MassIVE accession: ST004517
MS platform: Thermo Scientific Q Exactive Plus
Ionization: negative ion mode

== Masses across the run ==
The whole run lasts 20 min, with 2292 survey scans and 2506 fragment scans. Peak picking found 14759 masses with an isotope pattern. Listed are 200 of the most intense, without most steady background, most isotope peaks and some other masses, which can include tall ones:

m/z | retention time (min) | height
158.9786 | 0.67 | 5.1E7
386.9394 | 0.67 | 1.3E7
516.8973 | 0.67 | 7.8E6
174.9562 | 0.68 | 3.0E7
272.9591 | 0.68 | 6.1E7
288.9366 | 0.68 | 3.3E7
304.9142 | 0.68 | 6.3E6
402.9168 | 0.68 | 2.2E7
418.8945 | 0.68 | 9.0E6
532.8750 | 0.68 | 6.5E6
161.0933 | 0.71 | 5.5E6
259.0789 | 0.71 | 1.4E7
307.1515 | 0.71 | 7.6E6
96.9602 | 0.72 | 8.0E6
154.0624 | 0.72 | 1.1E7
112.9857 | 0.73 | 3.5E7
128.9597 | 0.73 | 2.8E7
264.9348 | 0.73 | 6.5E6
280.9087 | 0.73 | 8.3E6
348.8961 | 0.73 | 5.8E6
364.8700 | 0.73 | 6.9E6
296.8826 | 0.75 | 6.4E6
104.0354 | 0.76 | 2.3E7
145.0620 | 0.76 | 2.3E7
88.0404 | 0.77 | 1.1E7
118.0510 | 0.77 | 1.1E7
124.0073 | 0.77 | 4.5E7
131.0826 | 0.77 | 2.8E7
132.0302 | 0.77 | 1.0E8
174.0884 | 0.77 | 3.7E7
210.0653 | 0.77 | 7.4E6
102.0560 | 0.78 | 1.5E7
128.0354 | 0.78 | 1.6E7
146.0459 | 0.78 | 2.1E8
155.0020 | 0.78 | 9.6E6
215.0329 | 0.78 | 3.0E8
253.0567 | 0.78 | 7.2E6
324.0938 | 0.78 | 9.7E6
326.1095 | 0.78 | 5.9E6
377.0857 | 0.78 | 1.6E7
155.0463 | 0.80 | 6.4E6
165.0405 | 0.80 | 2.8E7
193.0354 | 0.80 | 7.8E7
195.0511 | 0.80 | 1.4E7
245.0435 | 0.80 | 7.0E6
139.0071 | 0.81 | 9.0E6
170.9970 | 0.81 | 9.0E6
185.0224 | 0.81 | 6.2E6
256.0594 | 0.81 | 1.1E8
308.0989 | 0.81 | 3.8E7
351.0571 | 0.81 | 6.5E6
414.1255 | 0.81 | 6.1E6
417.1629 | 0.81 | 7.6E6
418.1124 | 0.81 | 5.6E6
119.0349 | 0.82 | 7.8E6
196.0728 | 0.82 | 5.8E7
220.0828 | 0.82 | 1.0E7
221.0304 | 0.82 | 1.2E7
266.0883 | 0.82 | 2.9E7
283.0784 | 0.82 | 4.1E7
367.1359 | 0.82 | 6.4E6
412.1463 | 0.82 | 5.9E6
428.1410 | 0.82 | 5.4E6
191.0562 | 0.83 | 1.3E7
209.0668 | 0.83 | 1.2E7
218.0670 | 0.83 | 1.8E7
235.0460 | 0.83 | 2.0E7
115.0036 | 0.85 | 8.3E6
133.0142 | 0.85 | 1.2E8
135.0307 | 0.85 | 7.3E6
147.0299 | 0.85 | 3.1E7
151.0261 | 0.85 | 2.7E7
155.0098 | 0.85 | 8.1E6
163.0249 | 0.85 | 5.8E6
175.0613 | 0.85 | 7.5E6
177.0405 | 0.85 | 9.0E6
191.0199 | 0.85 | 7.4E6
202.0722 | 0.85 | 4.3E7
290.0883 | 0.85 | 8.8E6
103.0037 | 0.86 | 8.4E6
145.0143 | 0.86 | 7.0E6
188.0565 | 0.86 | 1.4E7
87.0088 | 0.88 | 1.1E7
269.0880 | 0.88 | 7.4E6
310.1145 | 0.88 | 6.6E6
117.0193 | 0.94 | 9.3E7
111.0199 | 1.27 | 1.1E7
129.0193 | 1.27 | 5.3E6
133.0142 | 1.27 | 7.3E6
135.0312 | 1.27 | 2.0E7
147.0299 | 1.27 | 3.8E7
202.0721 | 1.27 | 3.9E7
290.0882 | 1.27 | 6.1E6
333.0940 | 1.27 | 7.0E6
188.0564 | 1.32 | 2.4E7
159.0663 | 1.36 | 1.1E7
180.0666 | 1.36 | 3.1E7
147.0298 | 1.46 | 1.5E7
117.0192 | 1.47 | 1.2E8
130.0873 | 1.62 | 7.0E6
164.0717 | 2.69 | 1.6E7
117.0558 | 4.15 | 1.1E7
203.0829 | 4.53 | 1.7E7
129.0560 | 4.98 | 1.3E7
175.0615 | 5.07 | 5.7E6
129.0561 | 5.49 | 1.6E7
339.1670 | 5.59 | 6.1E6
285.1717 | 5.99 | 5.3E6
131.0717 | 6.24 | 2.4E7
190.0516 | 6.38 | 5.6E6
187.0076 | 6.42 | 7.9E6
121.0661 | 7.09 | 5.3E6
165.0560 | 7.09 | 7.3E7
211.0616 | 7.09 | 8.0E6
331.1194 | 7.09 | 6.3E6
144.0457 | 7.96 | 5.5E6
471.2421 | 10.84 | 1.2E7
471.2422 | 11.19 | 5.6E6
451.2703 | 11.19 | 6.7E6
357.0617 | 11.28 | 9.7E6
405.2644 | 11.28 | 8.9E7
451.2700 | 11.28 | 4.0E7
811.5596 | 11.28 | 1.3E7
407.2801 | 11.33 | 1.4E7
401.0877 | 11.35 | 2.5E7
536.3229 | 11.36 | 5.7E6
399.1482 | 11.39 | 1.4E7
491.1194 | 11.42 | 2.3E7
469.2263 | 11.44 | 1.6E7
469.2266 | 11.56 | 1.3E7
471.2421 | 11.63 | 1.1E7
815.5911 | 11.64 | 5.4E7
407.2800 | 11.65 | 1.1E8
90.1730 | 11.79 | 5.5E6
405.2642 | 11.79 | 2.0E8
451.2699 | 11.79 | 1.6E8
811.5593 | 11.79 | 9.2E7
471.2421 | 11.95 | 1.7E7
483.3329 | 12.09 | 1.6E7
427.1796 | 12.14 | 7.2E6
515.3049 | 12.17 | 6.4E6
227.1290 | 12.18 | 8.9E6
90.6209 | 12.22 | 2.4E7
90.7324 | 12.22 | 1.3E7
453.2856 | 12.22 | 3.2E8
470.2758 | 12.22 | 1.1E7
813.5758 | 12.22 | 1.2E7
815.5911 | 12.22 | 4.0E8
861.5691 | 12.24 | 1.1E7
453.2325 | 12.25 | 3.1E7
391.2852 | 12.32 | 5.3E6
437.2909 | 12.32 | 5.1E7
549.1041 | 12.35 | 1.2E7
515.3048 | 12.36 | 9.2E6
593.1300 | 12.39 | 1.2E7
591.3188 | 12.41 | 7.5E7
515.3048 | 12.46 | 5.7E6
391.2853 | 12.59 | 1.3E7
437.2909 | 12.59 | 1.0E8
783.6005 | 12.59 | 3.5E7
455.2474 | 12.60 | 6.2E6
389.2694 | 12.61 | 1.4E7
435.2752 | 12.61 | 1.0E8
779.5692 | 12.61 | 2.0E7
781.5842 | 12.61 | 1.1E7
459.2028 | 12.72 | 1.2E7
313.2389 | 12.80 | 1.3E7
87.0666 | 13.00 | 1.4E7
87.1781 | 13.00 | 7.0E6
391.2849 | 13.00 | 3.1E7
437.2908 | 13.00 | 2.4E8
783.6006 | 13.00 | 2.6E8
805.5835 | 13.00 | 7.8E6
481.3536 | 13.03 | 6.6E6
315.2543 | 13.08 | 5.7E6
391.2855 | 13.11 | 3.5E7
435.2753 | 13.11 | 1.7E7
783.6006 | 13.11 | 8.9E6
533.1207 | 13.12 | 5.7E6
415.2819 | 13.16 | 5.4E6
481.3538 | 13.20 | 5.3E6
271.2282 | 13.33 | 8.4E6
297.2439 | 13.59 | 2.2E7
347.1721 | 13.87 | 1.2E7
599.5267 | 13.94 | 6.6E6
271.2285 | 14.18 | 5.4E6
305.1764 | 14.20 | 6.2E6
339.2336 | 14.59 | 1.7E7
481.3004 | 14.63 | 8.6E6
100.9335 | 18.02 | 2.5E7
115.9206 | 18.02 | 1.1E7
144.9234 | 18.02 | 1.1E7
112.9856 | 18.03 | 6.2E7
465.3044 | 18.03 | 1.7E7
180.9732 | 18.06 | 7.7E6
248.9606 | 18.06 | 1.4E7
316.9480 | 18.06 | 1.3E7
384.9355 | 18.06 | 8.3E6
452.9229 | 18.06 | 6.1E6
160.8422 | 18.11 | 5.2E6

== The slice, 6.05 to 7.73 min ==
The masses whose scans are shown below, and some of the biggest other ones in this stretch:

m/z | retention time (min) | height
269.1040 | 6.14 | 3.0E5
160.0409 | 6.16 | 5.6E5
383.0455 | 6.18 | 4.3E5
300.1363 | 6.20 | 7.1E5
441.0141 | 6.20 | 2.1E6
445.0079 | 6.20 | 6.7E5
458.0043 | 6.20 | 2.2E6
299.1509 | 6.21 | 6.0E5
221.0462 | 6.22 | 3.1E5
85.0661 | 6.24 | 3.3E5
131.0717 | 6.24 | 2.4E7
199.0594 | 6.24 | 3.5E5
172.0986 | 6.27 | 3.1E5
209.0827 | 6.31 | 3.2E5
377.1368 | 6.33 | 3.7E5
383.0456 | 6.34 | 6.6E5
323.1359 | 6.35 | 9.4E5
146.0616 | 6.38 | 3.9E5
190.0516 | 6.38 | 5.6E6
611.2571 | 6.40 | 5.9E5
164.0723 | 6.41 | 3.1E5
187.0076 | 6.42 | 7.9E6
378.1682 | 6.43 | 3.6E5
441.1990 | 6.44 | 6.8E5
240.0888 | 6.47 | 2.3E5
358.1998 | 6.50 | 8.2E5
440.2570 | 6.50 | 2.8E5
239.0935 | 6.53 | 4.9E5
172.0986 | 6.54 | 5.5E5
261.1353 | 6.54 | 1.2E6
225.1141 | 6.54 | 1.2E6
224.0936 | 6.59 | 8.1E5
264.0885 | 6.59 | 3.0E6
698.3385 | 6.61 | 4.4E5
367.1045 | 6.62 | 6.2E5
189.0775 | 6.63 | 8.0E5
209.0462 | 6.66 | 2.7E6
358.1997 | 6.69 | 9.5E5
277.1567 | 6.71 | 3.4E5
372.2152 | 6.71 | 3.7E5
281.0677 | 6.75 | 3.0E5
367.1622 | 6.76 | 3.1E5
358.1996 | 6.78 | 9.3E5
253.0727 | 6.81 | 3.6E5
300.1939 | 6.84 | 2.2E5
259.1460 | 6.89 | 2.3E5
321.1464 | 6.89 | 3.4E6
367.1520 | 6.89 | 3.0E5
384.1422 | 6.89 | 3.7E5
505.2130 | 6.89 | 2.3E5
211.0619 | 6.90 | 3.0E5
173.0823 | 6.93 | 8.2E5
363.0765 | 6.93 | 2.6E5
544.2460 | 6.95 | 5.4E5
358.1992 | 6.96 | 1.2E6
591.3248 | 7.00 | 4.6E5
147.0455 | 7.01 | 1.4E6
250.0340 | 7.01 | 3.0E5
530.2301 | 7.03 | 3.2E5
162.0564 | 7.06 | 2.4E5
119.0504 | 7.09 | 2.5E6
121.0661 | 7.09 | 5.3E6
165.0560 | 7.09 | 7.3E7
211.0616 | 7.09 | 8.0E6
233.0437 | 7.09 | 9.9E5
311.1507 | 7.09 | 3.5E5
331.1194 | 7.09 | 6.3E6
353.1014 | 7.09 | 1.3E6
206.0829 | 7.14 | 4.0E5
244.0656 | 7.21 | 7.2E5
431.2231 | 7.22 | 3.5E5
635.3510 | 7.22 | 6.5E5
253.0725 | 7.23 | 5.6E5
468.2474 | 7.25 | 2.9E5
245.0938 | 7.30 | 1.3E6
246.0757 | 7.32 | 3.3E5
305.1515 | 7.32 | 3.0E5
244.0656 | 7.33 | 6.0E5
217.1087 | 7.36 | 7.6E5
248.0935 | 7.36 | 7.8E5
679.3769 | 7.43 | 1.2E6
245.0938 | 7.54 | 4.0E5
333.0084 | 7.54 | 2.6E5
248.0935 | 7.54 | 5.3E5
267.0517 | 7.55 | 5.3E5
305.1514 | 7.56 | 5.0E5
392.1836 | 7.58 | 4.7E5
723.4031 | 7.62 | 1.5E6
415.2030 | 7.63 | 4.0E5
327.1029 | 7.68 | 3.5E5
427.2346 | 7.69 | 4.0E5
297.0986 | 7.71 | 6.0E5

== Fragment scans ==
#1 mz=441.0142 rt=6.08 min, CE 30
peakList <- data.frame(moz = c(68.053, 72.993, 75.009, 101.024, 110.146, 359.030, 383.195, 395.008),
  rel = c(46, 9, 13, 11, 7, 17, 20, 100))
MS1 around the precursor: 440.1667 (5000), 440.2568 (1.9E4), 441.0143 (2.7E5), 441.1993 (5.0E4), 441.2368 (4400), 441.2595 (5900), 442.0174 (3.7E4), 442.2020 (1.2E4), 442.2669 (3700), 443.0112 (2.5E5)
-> Composition C13H20Cl3O10-; not identified further. Estimated probability 0.95. Class: Organooxygen compounds.
Peaks:
- 395.008 C12H18Cl3O8- (CH2O2 lost)
- 359.030 C12H17Cl2O8- (CH3ClO2 lost)
- 101.024 C4H5O3-
- 75.009 C2H3O3-
- 72.993 C2HO3-

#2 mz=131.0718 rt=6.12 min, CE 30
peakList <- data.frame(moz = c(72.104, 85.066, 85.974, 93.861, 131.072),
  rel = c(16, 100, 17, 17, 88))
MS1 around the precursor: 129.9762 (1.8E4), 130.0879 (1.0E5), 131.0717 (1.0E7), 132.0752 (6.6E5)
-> Composition C6H11O3-; not identified further. Estimated probability 1.00.
Peaks:
- 131.072 precursor
- 85.066 C5H9O- (CH2O2 lost)

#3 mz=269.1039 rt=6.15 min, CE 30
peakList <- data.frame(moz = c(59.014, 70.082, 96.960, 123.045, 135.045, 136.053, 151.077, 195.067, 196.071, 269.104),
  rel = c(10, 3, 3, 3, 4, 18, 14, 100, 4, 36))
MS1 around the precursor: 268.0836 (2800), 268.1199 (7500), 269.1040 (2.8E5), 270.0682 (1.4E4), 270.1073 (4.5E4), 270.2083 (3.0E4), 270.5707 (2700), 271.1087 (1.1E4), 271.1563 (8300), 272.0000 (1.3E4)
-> Composition C13H17O6-; not identified further. Estimated probability 1.00.
Peaks:
- 269.104 precursor
- 195.067 C10H11O4- (C3H6O2 lost)
- 151.077 C9H11O2- (C4H6O4 lost)
- 136.053 C8H8O2-•
- 135.045 C8H7O2- (C5H10O4 lost)
- 59.014 C2H3O2-

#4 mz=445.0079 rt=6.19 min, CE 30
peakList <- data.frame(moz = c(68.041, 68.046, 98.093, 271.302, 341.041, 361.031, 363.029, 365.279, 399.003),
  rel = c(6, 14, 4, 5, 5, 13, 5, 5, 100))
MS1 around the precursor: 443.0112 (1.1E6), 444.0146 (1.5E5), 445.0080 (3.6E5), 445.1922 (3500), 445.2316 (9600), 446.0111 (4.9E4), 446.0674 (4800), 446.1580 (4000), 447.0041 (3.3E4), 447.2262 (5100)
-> Best ion formula, uncertain: C16H13O13S-. This ion alone may not settle the call. Estimated probability 0.81.
Peaks:
- 399.003 C15H11O11S- (CH2O2 lost)

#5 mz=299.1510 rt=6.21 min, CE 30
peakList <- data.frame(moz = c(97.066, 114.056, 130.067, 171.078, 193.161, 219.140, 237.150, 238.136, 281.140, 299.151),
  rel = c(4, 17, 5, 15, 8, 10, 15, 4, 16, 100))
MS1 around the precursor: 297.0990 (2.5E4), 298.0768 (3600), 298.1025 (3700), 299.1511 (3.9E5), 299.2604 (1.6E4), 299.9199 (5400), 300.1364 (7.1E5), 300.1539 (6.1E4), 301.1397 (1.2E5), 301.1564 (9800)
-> Ion C15H23O6-, likely [M-H]- of C15H24O6; structure open.

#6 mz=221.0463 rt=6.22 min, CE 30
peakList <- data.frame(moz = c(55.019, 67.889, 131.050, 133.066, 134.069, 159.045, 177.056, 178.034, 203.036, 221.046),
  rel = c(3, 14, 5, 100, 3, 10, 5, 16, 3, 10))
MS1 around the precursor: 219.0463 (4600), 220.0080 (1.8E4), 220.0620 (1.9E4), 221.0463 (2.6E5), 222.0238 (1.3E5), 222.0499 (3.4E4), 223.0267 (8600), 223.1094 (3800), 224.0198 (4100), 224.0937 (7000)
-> [M-H]- of C11H10O5, probably 2-Succinylbenzoate, O=C(O)CCC(=O)c1ccccc1C(=O)O. Estimated probability 0.72. Class: Organooxygen compounds.
Peaks:
- 221.046 precursor
- 177.056 C10H9O3- (CO2 lost)
- 159.045 C10H7O2- (CH2O3 lost)
- 133.066 C9H9O- (C2O4 lost)
- 131.050 C9H7O- (C2H2O4 lost)
Structure candidates for C11H10O5 [M-H]-, most likely first:
- 2-Succinylbenzoate, O=C(O)CCC(=O)c1ccccc1C(=O)O 0.72
- something else 0.28

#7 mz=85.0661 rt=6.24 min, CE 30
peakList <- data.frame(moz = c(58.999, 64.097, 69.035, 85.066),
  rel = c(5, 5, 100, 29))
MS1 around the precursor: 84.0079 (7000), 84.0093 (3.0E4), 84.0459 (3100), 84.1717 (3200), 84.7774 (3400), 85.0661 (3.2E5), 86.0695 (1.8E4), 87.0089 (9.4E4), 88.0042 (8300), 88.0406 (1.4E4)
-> Comes out with scan 2, which has this ion among its fragments, so it may be a piece formed before the scan. Without that clue: Ion C5H9O-, likely [M-H]- of C5H10O; structure open. Estimated probability 0.94.
Peaks:
- 85.066 precursor
- 69.035 C4H5O- (CH4 lost)
Structure candidates for C5H10O [M-H]-, most likely first:
- PRENOL, CC(C)=CCO 0.11
- 1-Penten-3-ol, C=CC(O)CC 0.03
- something else 0.86

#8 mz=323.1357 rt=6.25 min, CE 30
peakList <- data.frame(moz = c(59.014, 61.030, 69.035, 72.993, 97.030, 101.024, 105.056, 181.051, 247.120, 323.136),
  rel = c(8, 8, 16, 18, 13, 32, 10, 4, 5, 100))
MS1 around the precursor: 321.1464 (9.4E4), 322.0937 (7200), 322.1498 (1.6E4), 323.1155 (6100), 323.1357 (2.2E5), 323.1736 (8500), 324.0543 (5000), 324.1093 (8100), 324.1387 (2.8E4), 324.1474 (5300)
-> Ion C13H23O9-, likely [M-H]- of C13H24O9; structure open. Estimated probability 0.95.
Peaks:
- 323.136 precursor
- 247.120 C11H19O6- (C2H4O3 lost)
- 105.056 C4H9O3-
- 101.024 C4H5O3-
- 97.030 C5H5O2-
- 72.993 C2HO3-
- 69.035 C4H5O-
- 61.030 C2H5O2-
- 59.014 C2H3O2-
Structure candidates for C13H24O9 [M-H]-, most likely first:
- COC(=O)COCCOCCOCCOCCOCC(=O)O 0.41
- something else 0.59

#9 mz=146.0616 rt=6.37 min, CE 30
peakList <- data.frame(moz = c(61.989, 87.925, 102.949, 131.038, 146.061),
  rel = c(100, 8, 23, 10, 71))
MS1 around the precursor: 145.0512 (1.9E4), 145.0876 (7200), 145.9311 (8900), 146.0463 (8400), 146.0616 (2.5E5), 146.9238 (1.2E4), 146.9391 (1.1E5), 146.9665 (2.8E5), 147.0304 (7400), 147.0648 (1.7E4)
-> Best ion formula, uncertain: C9H8NO-. This ion alone may not settle the call. Some main peaks are unassigned, so the spectrum may be mixed.

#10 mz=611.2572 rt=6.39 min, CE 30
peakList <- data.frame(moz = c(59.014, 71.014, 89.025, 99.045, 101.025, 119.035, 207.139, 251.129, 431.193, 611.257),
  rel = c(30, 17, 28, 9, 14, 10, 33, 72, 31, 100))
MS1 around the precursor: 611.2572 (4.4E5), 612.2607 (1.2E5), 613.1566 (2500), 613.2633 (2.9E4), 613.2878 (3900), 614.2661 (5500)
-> Ion C26H43O16-, likely [M-H]- of C26H44O16; structure open. Estimated probability 0.92.
Peaks:
- 611.257 precursor
- 431.193 C20H31O10- (C6H12O6 lost)
- 251.129 C14H19O4-
- 207.139 C13H19O2-
- 119.035 C4H7O4-
- 101.025 C4H5O3-
- 99.045 C5H7O2-
- 89.025 C3H5O3-
- 71.014 C3H3O2-
- 59.014 C2H3O2-

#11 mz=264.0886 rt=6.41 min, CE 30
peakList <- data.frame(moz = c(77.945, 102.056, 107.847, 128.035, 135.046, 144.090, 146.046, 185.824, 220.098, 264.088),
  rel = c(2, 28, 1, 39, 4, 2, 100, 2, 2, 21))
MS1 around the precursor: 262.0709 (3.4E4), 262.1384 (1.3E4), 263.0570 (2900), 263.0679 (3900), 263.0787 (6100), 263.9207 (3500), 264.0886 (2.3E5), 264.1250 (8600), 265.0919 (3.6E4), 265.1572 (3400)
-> Best structure, with high confidence: N-Phenylacetylglutamic acid, O=C(O)CCC(NC(=O)Cc1ccccc1)C(=O)O (C13H15NO5, [M-H]-). Estimated probability 0.93. Class: Carboxylic acids and derivatives.
Peaks:
- 264.088 precursor
- 146.046 C5H8NO4- (*NC(CCC(=O)O)C(=O)O)
- 128.035 C5H6NO3- (C8H8O2 lost)
- 102.056 C4H8NO2- (C9H6O3 lost)
Structure candidates for C13H15NO5 [M-H]-, most likely first:
- N-Phenylacetylglutamic acid, O=C(O)CCC(NC(=O)Cc1ccccc1)C(=O)O 0.93
- something else 0.07

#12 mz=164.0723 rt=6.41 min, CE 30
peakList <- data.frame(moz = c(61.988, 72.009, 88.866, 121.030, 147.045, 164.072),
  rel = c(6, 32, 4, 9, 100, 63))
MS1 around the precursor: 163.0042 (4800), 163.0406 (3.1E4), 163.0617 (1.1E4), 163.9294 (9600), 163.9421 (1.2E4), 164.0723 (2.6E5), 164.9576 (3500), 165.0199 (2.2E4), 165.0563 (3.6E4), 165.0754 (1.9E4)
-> Composition C9H10NO2-; not identified further. Possibly formed in the source. Estimated probability 1.00.
Peaks:
- 164.072 precursor
- 147.045 C9H7O2- (NH3 lost)
- 121.030 C7H5O2- (C2H5N lost)
- 72.009 C2H2NO2- (C7H8 lost)

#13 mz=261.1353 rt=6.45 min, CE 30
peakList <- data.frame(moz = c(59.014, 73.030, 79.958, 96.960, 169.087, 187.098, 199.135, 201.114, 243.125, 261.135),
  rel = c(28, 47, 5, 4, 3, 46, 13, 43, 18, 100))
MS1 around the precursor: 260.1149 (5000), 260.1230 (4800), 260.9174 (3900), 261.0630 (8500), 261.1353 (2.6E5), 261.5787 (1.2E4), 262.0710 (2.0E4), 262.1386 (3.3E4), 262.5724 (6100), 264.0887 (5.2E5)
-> Composition C12H21O6-; not identified further. Estimated probability 1.00.
Peaks:
- 261.135 precursor
- 243.125 C12H19O5- (H2O lost)
- 201.114 C10H17O4- (C2H4O2 lost)
- 199.135 C11H19O3- (CH2O3 lost)
- 187.098 C9H15O4- (C3H6O2 lost)
- 169.087 C9H13O3- (C3H8O3 lost)
- 73.030 C3H5O2- (C9H16O4 lost)
- 59.014 C2H3O2-

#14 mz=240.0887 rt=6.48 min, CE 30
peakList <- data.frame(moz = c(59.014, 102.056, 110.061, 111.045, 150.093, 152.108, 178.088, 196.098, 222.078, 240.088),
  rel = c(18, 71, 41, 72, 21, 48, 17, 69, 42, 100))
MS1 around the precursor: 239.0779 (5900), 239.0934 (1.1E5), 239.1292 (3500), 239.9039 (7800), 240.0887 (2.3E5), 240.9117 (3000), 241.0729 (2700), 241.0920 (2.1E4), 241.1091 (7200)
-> Ion C11H14NO5-, likely [M-H]- of C11H15NO5; structure open. Estimated probability 0.99. Class: Carboxylic acids and derivatives.
Peaks:
- 240.088 precursor
- 222.078 C11H12NO4- (H2O lost)
- 196.098 C10H14NO3- (CO2 lost)
- 178.088 C10H12NO2- (CH2O3 lost)
- 152.108 C9H14NO- (C2O4 lost)
- 150.093 C9H12NO- (C2H2O4 lost)
- 111.045 C6H7O2- (C5H7NO3 lost)
- 110.061 C6H8NO- (C5H6O4 lost)
- 102.056 C4H8NO2- (C7H6O3 lost)
- 59.014 C2H3O2- (C9H11NO3 lost)
Structure candidates for C11H15NO5 [M-H]-, most likely first:
- 2-[[(2E,4E)-hexa-2,4-dienoyl]amino]pentanedioic acid, CC=CC=CC(=O)NC(CCC(=O)O)C(=O)O 0.37
- 2-(cyclopent-3-ene-1-carbonylamino)pentanedioic acid, O=C(O)CCC(NC(=O)C1CC=CC1)C(=O)O 0.17
- something else 0.46

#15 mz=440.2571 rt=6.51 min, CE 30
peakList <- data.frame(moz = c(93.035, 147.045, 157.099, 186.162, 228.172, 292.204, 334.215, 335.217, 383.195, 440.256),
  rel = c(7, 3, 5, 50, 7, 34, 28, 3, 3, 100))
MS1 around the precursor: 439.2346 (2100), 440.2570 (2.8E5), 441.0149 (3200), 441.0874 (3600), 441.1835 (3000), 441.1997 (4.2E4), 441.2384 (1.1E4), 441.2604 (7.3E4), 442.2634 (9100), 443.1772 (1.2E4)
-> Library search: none. Tentative formulas, best first: C25H34N3O4- 0.26; C22H38N3O4S- 0.12.

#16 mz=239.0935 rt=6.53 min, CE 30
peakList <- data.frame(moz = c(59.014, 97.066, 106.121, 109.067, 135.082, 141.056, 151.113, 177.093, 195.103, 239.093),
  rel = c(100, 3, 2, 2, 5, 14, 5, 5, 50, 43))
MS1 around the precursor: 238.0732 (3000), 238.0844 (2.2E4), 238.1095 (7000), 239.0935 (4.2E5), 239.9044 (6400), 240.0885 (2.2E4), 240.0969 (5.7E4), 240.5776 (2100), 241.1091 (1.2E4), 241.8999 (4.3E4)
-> Ion C12H15O5-, likely [M-H]- of C12H16O5; structure open. Estimated probability 0.99.
Peaks:
- 239.093 precursor
- 195.103 C11H15O3- (CO2 lost)
- 177.093 C11H13O2- (CH2O3 lost)
- 151.113 C10H15O- (C2O4 lost)
- 141.056 C7H9O3- (C5H6O2 lost)
- 135.082 C9H11O- (C3H4O4 lost)
- 59.014 C2H3O2- (C10H12O3 lost)
Structure candidates for C12H16O5 [M-H]-, most likely first:
- O=C(O)CC=CCC1C(=O)CCC1CC(=O)O (in silico) 0.12
- 2-carboxyethyl-5-furanpentanoic acid, O=C(O)CCCCc1ccc(CCC(=O)O)o1 0.07
- O=C(O)CC1CCC2OC3CC2(CCC3=O)O1 0.07
- O=C(O)CC1CCC2OC3CC2(CC2OC23)O1 0.05
- 3-methyl-5-carboxypropyl-2-furanpropanoic acid, Cc1cc(CCCC(=O)O)oc1CCC(=O)O 0.03
- something else 0.66

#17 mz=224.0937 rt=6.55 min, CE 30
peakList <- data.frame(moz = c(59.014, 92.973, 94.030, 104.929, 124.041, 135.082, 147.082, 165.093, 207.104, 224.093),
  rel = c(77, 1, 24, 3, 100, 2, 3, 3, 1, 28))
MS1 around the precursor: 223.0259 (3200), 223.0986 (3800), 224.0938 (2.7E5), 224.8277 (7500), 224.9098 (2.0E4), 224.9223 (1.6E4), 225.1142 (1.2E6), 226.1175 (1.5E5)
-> Best ion formula, uncertain: C11H14NO4-. Estimated probability 0.54.
Peaks:
- 224.093 precursor
- 124.041 C6H6NO2- (C5H8O2 lost)
- 94.030 C5H4NO- (C6H10O3 lost)
- 59.014 C2H3O2- (C9H11NO2 lost)
Structure candidates for C11H15NO4 [M-H]-, most likely first:
- 1-O-tert-butyl 2-O-methyl pyrrole-1,2-dicarboxylate, COC(=O)c1cccn1C(=O)OC(C)(C)C 0.13
- something else 0.87

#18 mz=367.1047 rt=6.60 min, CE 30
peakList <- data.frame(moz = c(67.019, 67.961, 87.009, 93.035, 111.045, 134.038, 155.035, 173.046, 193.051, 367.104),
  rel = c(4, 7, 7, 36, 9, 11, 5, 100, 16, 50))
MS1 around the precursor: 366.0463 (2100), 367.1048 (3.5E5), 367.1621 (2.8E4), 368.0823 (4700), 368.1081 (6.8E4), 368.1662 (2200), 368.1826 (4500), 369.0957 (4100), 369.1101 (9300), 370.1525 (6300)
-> Ion C17H19O9-, likely [M-H]- of C17H20O9; structure open. Estimated probability 0.99. Class: Organooxygen compounds.
Peaks:
- 367.104 precursor
- 193.051 C10H9O4- (C7H10O5 lost)
- 173.046 C7H9O5- (C10H10O4 lost)
- 155.035 C7H7O4-
- 134.038 C8H6O2-•
- 111.045 C6H7O2-
- 93.035 C6H5O-
- 87.009 C3H3O3-
- 67.019 C4H3O-
Structure candidates for C17H20O9 [M-H]-, most likely first:
- 4-Feruloylquinic acid, COc1cc(C=CC(=O)OC2C(O)CC(O)(C(=O)O)CC2O)ccc1O 0.20
- 3-O-Feruloylquinic acid, COc1cc(C=CC(=O)OC2CC(O)(C(=O)O)CC(O)C2O)ccc1O 0.10
- COc1ccc(C=CC(=O)OC2C(O)CC(O)(C(=O)O)CC2O)cc1O 0.10
- something else 0.60

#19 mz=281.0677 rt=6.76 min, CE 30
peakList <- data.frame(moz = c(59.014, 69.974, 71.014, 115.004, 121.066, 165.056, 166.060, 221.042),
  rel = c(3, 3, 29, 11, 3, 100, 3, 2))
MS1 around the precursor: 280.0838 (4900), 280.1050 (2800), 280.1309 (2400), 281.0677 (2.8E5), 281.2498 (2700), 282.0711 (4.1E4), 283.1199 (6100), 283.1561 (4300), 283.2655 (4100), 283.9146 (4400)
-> Ion C13H13O7-, likely [M-H]- of C13H14O7; structure open. Estimated probability 0.99.
Peaks:
- 165.056 C9H9O3- (C4H4O4 lost)
- 115.004 C4H3O4- (C9H10O3 lost)
- 71.014 C3H3O2-

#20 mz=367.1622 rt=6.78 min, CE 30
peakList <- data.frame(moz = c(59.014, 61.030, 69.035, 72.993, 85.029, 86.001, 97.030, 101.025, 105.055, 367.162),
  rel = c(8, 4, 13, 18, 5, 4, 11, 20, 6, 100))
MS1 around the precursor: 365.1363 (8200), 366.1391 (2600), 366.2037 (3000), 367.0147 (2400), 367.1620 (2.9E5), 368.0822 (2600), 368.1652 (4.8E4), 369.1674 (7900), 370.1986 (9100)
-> Ion C15H27O10-, likely [M-H]- of C15H28O10; structure open. Estimated probability 0.94.
Peaks:
- 367.162 precursor
- 105.055 C4H9O3-
- 101.025 C4H5O3-
- 97.030 C5H5O2-
- 85.029 C4H5O2-
- 72.993 C2HO3-
- 69.035 C4H5O-
- 61.030 C2H5O2-
- 59.014 C2H3O2-

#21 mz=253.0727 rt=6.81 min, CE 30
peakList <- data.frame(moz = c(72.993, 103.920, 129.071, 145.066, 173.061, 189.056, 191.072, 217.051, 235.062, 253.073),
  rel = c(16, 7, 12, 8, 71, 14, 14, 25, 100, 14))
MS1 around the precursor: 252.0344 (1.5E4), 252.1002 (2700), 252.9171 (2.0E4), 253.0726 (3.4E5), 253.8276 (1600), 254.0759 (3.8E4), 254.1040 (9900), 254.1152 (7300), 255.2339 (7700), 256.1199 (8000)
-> Composition C12H13O6-; not identified further. Estimated probability 1.00.
Peaks:
- 253.073 precursor
- 235.062 C12H11O5- (H2O lost)
- 217.051 C12H9O4- (2 H2O lost)
- 191.072 C11H11O3- (CH2O3 lost)
- 189.056 C11H9O3- (CH2O2 + H2O lost)
- 173.061 C11H9O2- (CH4O4 lost)
- 145.066 C10H9O- (C2H4O5 lost)
- 129.071 C10H9- (C2H4O6 lost)
- 72.993 C2HO3- (C10H12O3 lost)

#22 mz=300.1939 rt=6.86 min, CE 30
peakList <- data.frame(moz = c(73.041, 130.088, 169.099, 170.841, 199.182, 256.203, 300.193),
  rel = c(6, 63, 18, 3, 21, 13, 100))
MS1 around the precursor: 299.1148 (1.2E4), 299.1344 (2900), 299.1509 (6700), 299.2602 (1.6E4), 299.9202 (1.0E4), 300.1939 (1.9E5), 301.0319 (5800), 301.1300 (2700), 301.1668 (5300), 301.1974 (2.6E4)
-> Composition C14H26N3O4-; not identified further. Estimated probability 1.00.
Peaks:
- 300.193 precursor
- 256.203 C13H26N3O2- (CO2 lost)
- 199.182 C11H23N2O- (C3H3NO3 lost)
- 169.099 C8H13N2O2- (C6H13NO2 lost)
- 130.088 C6H12NO2- (C8H14N2O2 lost)
- 73.041 C2H5N2O-

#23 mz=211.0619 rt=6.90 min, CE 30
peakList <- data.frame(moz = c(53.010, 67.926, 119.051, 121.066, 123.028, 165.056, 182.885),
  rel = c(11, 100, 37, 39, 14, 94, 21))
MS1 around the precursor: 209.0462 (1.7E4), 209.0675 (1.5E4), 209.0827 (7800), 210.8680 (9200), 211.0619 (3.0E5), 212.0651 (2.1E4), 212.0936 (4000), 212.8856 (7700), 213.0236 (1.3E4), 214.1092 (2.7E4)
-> Composition C10H11O5-; not identified further. Estimated probability 1.00. Class: Phenylpropanoic acids.
Peaks:
- 165.056 C9H9O3- (CH2O2 lost)
- 121.066 C8H9O- (C2H2O4 lost)
- 119.051 C8H7O- (C2H4O4 lost)

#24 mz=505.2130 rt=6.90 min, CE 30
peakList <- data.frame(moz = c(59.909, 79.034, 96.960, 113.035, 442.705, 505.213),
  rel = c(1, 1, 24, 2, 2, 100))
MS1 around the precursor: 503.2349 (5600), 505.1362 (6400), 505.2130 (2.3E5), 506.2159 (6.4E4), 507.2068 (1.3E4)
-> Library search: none. Tentative formulas, best first: C24H33N4O6S- 0.14.

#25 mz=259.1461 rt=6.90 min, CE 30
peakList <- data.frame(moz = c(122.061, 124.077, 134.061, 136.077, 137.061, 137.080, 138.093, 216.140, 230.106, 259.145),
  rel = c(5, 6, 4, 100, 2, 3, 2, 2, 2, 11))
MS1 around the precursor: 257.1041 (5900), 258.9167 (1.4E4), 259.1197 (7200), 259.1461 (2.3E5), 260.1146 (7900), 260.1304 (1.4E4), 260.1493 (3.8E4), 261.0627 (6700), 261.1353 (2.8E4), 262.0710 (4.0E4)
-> Ion C15H19N2O2-, likely [M-H]- of C15H20N2O2; structure open. Estimated probability 0.91.
Peaks:
- 259.145 precursor
- 136.077 C8H10NO- (C7H9NO lost)
- 124.077 C7H10NO- (C8H9NO lost)
- 122.061 C7H8NO- (C8H11NO lost)

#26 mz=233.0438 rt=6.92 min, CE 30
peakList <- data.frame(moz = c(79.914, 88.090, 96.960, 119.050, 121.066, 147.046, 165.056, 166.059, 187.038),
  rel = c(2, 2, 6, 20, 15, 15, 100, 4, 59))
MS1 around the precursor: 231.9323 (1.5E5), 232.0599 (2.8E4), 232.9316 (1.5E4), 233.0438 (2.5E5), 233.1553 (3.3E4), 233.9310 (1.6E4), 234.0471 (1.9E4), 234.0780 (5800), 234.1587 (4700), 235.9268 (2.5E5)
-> Composition C10H10NaO5-; not identified further. This ion alone may not settle the call. Estimated probability 0.98.
Peaks:
- 187.038 C9H8NaO3- (CH2O2 lost)
- 165.056 C9H9O3- (CHNaO2 lost)
- 147.046 C9H7O2- (CH3NaO3 lost)
- 121.066 C8H9O- (C2HNaO4 lost)
- 119.050 C8H7O- (C2H3NaO4 lost)

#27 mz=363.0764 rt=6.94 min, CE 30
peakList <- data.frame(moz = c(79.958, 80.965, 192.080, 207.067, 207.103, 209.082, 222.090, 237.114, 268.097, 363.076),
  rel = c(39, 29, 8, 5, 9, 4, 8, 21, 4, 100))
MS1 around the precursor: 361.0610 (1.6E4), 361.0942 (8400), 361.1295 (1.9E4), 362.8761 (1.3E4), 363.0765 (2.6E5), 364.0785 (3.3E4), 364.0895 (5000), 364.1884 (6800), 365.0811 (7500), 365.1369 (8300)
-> Ion C14H19O9S-, likely [M-H]- of C14H20O9S; structure open. Estimated probability 0.90.
Peaks:
- 363.076 precursor
- 237.114 C13H17O4- (CH2O5S lost)
- 222.090 C12H14O4-•
- 209.082 C11H13O4- (C3H6O5S lost)
- 207.103 C12H15O3- (C2H4O6S lost)
- 207.067 C11H11O4- (C3H8O5S lost)
- 192.080 C11H12O3-•
- 80.965 HO3S-

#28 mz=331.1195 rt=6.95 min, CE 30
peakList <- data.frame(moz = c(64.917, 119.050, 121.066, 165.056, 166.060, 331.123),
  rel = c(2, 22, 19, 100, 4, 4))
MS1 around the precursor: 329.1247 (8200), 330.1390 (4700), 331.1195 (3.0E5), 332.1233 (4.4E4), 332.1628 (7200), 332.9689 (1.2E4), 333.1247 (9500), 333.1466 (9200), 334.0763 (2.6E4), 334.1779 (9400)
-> Composition C18H19O6-; not identified further. Estimated probability 1.00.
Peaks:
- 165.056 C9H9O3- (C9H10O3 lost)
- 121.066 C8H9O-
- 119.050 C8H7O-

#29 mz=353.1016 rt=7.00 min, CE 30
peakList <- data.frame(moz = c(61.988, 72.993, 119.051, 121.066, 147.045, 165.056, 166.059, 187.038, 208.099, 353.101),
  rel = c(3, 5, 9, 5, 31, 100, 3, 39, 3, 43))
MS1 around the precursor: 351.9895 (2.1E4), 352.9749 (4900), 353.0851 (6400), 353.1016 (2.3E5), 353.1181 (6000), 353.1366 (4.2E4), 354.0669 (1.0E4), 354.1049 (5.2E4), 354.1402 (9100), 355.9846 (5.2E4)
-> Composition C18H18NaO6-; not identified further. This ion alone may not settle the call. Estimated probability 0.98.
Peaks:
- 353.101 precursor
- 187.038 C9H8NaO3- (C9H10O3 lost)
- 165.056 C9H9O3- (C9H9NaO3 lost)
- 147.045 C9H7O2-
- 121.066 C8H9O-
- 119.051 C8H7O-
- 72.993 C2HO3-

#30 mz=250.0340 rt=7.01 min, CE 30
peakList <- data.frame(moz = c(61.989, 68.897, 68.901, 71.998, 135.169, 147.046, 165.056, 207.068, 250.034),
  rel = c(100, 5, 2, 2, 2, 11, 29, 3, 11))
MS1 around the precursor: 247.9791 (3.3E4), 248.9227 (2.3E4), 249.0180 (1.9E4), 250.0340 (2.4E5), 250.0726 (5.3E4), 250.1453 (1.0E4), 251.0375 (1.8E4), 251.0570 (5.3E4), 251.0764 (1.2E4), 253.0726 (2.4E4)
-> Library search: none. Tentative formulas, best first: C4H13NO9P- 0.13.

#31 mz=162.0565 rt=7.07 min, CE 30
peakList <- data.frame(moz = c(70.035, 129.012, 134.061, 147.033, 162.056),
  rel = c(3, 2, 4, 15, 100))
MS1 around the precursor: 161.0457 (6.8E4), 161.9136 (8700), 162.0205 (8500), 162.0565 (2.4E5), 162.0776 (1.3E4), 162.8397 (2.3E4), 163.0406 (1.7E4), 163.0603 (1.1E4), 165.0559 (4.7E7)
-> Ion C9H8NO2-, likely [M-H]- of C9H9NO2; structure open. Estimated probability 0.90.
Peaks:
- 162.056 precursor
- 147.033 C8H5NO2-•
- 134.061 C8H8NO- (CO lost)
Structure candidates for C9H9NO2 [M-H]-, most likely first:
- 3-hydroxy-3-methyloxindole, CC1(O)C(=O)Nc2ccccc21 0.37
- 3-hydroxy-5-methyl-5,6-dihydrocyclopenta[b]pyridin-7-one, CC1CC(=O)c2ncc(O)cc21 0.04
- 3,4-dihydroisoquinoline-6,7-diol, Oc1cc2c(cc1O)CCN=C2 0.03
- something else 0.56

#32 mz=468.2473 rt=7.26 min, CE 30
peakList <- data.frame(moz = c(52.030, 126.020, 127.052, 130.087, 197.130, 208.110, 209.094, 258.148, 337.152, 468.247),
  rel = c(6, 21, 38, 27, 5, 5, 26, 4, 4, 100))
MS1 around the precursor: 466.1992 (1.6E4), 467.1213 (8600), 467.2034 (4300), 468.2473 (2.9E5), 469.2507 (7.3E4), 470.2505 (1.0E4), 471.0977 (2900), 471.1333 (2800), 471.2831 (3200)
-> Ion C21H34N5O7-, likely [M-H]- of C21H35N5O7; structure open. Estimated probability 0.99. Class: Polypeptides.
Peaks:
- 468.247 precursor
- 337.152 C15H21N4O5- (C6H13NO2 lost)
- 209.094 C10H13N2O3-
- 208.110 C12H16O3-•
- 197.130 C10H17N2O2-
- 130.087 C6H12NO2-
- 127.052 C5H7N2O2-
- 126.020 C5H4NO3-

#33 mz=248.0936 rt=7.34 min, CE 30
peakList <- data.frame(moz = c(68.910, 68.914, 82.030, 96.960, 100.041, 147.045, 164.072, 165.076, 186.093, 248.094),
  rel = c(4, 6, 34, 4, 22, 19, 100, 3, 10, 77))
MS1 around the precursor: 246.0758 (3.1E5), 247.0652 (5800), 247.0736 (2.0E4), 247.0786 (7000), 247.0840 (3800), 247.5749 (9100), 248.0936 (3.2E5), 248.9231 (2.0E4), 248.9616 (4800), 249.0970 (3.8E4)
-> Ion C13H14NO4-, likely [M-H]- of C13H15NO4; structure open. Estimated probability 0.99. Class: Carboxylic acids and derivatives.
Peaks:
- 248.094 precursor
- 186.093 C12H12NO- (CH2O3 lost)
- 164.072 C9H10NO2- (C4H4O2 lost)
- 147.045 C9H7O2- (C4H7NO2 lost)
- 100.041 C4H6NO2- (C9H8O2 lost)
- 82.030 C4H4NO- (C9H10O3 lost)
Structure candidates for C13H15NO4 [M-H]-, most likely first:
- O=C(C=CCO)NC(Cc1ccccc1)C(=O)O (in silico) 0.11
- something else 0.89

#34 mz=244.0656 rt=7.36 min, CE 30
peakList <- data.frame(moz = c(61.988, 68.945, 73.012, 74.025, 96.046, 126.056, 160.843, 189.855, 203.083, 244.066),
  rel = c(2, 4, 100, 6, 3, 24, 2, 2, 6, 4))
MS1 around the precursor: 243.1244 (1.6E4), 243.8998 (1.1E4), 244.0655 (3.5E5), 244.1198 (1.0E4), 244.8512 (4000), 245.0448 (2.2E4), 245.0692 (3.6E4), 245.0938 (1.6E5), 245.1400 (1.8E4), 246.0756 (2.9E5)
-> Ion C10H14NO4S-, likely [M-H]- of C10H15NO4S; structure open. Estimated probability 0.96. Class: Carboxylic acids and derivatives.
Peaks:
- 244.066 precursor
- 126.056 C6H8NO2- (C4H6O2S lost)
- 74.025 C2H4NO2- (C8H10O2S lost)
- 73.012 C3H5S- (C7H9NO4 lost)

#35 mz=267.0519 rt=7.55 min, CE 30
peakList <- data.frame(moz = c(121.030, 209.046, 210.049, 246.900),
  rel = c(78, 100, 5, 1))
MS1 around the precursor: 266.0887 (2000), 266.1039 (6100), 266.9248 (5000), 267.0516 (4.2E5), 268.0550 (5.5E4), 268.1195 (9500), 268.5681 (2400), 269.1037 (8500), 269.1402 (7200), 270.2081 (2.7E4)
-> Ion C12H11O7-, likely [M-H]- of C12H12O7; structure open. Estimated probability 0.99. Class: Benzene and substituted derivatives.
Peaks:
- 209.046 C10H9O5- (C2H2O2 lost)
- 121.030 C7H5O2- (C5H6O5 lost)
Structure candidates for C12H12O7 [M-H]-, most likely first:
- O=C(O)COC(=O)c1ccc(C(=O)OCCO)cc1 (in silico) 0.14
- something else 0.86

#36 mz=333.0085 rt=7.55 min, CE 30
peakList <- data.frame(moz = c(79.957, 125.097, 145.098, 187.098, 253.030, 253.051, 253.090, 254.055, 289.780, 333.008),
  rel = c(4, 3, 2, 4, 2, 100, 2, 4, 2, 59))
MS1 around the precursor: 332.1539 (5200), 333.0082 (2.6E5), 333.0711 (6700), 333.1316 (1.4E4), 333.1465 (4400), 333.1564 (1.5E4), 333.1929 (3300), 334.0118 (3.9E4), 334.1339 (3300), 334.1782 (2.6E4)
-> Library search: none. Tentative formulas, best first: C15H9O7S- 0.17. Losses from the precursor: SO3 to 253.051.

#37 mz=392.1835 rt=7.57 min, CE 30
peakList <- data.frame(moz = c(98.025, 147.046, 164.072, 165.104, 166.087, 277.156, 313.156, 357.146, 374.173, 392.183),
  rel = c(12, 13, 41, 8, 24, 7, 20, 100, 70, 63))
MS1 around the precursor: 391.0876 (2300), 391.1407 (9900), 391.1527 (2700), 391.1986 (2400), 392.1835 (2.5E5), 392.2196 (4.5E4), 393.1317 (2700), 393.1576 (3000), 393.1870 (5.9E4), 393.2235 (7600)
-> Ion C19H26N3O6-, likely [M-H]- of C19H27N3O6; structure open. Estimated probability 0.99. Class: Polypeptides.
Peaks:
- 392.183 precursor
- 374.173 C19H24N3O5- (H2O lost)
- 357.146 C19H21N2O5- (H2O + NH3 lost)
- 313.156 C18H21N2O3- (CH5NO3 lost)
- 277.156 C15H21N2O3- (C4H5NO3 lost)
- 166.087 C9H12NO2-
- 165.104 C9H13N2O-
- 164.072 C9H10NO2-
- 147.046 C9H7O2-
- 98.025 C4H4NO2-
Structure candidates for C19H27N3O6 [M-H]-, most likely first:
- Asp-Ile-Phe, CCC(C)C(NC(=O)C(N)CC(=O)O)C(=O)NC(Cc1ccccc1)C(=O)O 0.20
- Asp-Leu-Phe, CC(C)CC(NC(=O)C(N)CC(=O)O)C(=O)NC(Cc1ccccc1)C(=O)O 0.13
- something else 0.67

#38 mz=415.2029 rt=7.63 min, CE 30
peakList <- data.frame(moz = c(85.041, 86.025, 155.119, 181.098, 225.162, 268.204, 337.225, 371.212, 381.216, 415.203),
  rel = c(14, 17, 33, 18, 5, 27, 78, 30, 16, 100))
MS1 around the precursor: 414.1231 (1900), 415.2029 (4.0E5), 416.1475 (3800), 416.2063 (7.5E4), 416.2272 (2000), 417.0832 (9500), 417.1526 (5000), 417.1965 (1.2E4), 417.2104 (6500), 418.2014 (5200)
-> Ion C18H31N4O5S-, likely [M-H]- of C18H32N4O5S; structure open. Estimated probability 0.94. Class: Polypeptides.
Peaks:
- 415.203 precursor
- 381.216 C18H29N4O5- (H2S lost)
- 371.212 C17H31N4O3S- (CO2 lost)
- 337.225 C17H29N4O3- (CH2O2S lost)
- 268.204 C14H26N3O2- (C4H5NO3S lost)
- 225.162 C12H21N2O2- (C6H10N2O3S lost)
- 181.098 C9H13N2O2-
- 155.119 C8H15N2O-
- 86.025 C3H4NO2-
- 85.041 C3H5N2O-

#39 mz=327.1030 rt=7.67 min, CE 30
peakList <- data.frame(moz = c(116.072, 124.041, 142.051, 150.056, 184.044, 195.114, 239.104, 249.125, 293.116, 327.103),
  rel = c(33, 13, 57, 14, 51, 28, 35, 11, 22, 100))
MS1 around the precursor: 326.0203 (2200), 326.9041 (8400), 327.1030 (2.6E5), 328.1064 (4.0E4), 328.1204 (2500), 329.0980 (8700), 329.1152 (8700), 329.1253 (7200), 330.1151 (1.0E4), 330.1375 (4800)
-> Ion C14H19N2O5S-, likely [M-H]- of C14H20N2O5S; structure open. Estimated probability 0.98. Class: Carboxylic acids and derivatives.
Peaks:
- 327.103 precursor
- 293.116 C14H17N2O5- (H2S lost)
- 249.125 C13H17N2O3- (CH2O2S lost)
- 239.104 C11H15N2O4- (C3H4OS lost)
- 195.114 C10H15N2O2- (C4H4O3S lost)
- 184.044 C8H10NO2S- (C6H9NO3 lost)
- 150.056 C8H8NO2- (C6H11NO3S lost)
- 142.051 C6H8NO3- (C8H11NO2S lost)
- 124.041 C6H6NO2-
- 116.072 C5H10NO2-

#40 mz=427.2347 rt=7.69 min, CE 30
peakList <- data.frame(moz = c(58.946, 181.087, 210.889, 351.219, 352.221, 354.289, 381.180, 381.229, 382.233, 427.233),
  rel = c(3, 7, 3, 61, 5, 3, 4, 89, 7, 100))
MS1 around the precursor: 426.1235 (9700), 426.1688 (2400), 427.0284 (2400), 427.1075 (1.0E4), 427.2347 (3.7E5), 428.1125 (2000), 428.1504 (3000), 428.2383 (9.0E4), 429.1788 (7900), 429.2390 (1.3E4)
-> Composition C22H35O8-; not identified further. Estimated probability 0.99. Class: Steroids and steroid derivatives.
Peaks:
- 427.233 precursor
- 381.229 C21H33O6- (CH2O2 lost)
- 351.219 C20H31O5- (C2H4O3 lost)
- 181.087 C10H13O3-

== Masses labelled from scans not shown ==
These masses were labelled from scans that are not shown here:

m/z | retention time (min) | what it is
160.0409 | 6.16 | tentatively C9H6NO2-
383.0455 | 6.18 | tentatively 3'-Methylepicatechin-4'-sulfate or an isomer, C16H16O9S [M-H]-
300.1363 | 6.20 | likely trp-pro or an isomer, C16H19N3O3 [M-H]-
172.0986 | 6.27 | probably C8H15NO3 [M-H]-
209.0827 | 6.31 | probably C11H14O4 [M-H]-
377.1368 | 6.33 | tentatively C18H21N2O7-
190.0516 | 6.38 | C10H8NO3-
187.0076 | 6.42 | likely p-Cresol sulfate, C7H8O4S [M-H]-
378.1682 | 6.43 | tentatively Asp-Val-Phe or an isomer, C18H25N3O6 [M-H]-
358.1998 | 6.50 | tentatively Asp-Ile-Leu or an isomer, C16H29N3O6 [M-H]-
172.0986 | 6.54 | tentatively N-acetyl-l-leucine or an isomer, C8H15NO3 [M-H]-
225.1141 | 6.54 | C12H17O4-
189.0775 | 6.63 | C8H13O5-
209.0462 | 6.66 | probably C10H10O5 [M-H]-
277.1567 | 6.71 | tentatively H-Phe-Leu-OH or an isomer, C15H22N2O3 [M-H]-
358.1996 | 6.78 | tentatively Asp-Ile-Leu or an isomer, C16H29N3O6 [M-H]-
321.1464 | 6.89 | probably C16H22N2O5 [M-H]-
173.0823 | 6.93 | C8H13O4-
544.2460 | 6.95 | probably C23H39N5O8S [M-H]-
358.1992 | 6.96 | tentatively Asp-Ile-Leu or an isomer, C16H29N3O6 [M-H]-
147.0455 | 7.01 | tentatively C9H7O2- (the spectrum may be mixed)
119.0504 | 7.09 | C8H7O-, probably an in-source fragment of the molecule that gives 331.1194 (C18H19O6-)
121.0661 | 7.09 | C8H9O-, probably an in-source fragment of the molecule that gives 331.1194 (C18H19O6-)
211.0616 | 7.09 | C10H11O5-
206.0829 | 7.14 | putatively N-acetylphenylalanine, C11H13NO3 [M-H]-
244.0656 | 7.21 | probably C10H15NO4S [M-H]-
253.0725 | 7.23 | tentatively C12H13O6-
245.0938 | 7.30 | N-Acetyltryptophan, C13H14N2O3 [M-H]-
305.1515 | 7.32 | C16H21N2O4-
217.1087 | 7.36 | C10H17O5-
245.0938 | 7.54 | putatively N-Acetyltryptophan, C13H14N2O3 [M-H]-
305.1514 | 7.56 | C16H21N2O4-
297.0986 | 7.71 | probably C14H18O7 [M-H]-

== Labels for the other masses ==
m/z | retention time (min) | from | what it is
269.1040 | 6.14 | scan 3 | C13H17O6-
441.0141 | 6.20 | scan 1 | C13H20Cl3O10-
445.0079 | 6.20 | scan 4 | tentatively C16H13O13S-
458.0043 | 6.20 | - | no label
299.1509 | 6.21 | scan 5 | probably C15H24O6 [M-H]-
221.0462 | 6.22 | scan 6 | likely 2-Succinylbenzoate, C11H10O5 [M-H]-
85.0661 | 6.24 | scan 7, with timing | C5H9O-, probably an in-source fragment of the molecule that gives 131.0717 (C6H11O3-)
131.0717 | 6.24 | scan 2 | C6H11O3-
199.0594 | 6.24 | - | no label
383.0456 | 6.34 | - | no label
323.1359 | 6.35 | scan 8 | probably C13H24O9 [M-H]-
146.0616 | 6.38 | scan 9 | tentatively C9H8NO- (the spectrum may be mixed)
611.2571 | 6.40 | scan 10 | probably C26H44O16 [M-H]-
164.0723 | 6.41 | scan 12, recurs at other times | C9H10NO2- (perhaps background, or a peak's tail)
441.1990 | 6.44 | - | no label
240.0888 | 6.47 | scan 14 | probably C11H15NO5 [M-H]-
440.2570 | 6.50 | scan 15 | no label
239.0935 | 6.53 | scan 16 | probably C12H16O5 [M-H]-
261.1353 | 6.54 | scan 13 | C12H21O6-
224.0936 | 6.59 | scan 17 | tentatively C11H14NO4-
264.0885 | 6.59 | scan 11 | N-Phenylacetylglutamic acid, C13H15NO5 [M-H]-
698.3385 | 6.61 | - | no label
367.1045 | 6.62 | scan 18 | probably C17H20O9 [M-H]-
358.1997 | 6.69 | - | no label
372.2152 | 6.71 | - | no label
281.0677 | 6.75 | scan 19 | probably C13H14O7 [M-H]-
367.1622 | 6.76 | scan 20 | probably C15H28O10 [M-H]-
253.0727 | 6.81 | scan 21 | C12H13O6-
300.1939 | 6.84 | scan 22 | C14H26N3O4-
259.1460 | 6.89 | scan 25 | probably C15H20N2O2 [M-H]-
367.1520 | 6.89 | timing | probably [M+HCOO]- of the molecule that gives 321.1464 (C16H22N2O5)
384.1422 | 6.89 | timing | probably [M+NO3]- of the molecule that gives 321.1464 (C16H22N2O5)
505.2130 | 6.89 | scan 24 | no label
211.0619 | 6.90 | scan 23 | C10H11O5-
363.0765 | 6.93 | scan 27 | probably C14H20O9S [M-H]-
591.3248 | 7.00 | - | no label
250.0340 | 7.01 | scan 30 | no label
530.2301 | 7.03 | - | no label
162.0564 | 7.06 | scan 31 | probably C9H9NO2 [M-H]-
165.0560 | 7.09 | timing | probably [M-H]- of the molecule that gives 211.0616 (C9H10O3)
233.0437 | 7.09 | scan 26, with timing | probably [M-H+HCOONa]- of the molecule that gives 211.0616 (C9H10O3)
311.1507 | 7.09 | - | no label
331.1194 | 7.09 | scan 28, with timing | probably [2M-H]- of the molecule that gives 211.0616 (C9H10O3)
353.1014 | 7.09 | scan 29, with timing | probably [2M+Na-2H]- of the molecule that gives 211.0616 (C9H10O3)
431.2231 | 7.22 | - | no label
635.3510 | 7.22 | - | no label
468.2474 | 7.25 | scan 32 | probably C21H35N5O7 [M-H]-
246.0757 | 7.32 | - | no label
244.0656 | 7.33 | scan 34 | probably C10H15NO4S [M-H]-
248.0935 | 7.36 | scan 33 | probably C13H15NO4 [M-H]-
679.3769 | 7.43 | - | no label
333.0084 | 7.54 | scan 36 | no label
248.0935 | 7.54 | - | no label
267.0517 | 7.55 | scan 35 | probably C12H12O7 [M-H]-
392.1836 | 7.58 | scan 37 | probably C19H27N3O6 [M-H]-
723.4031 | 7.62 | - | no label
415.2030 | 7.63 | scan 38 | probably C18H32N4O5S [M-H]-
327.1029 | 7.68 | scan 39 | probably C14H20N2O5S [M-H]-
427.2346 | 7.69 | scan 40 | C22H35O8-

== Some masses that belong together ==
- At 6.89 min, 3 masses probably come from one molecule, C16H22N2O5: 321.1464 [M-H]-, 367.1520 [M+HCOO]- and 384.1422 [M+NO3]-.
- At 7.09 min, 5 masses probably come from one molecule, C9H10O3: 211.0616 [M+HCOO]-, 165.0560 [M-H]-, 233.0437 [M-H+HCOONa]-, 331.1194 [2M-H]- and 353.1014 [2M+Na-2H]-.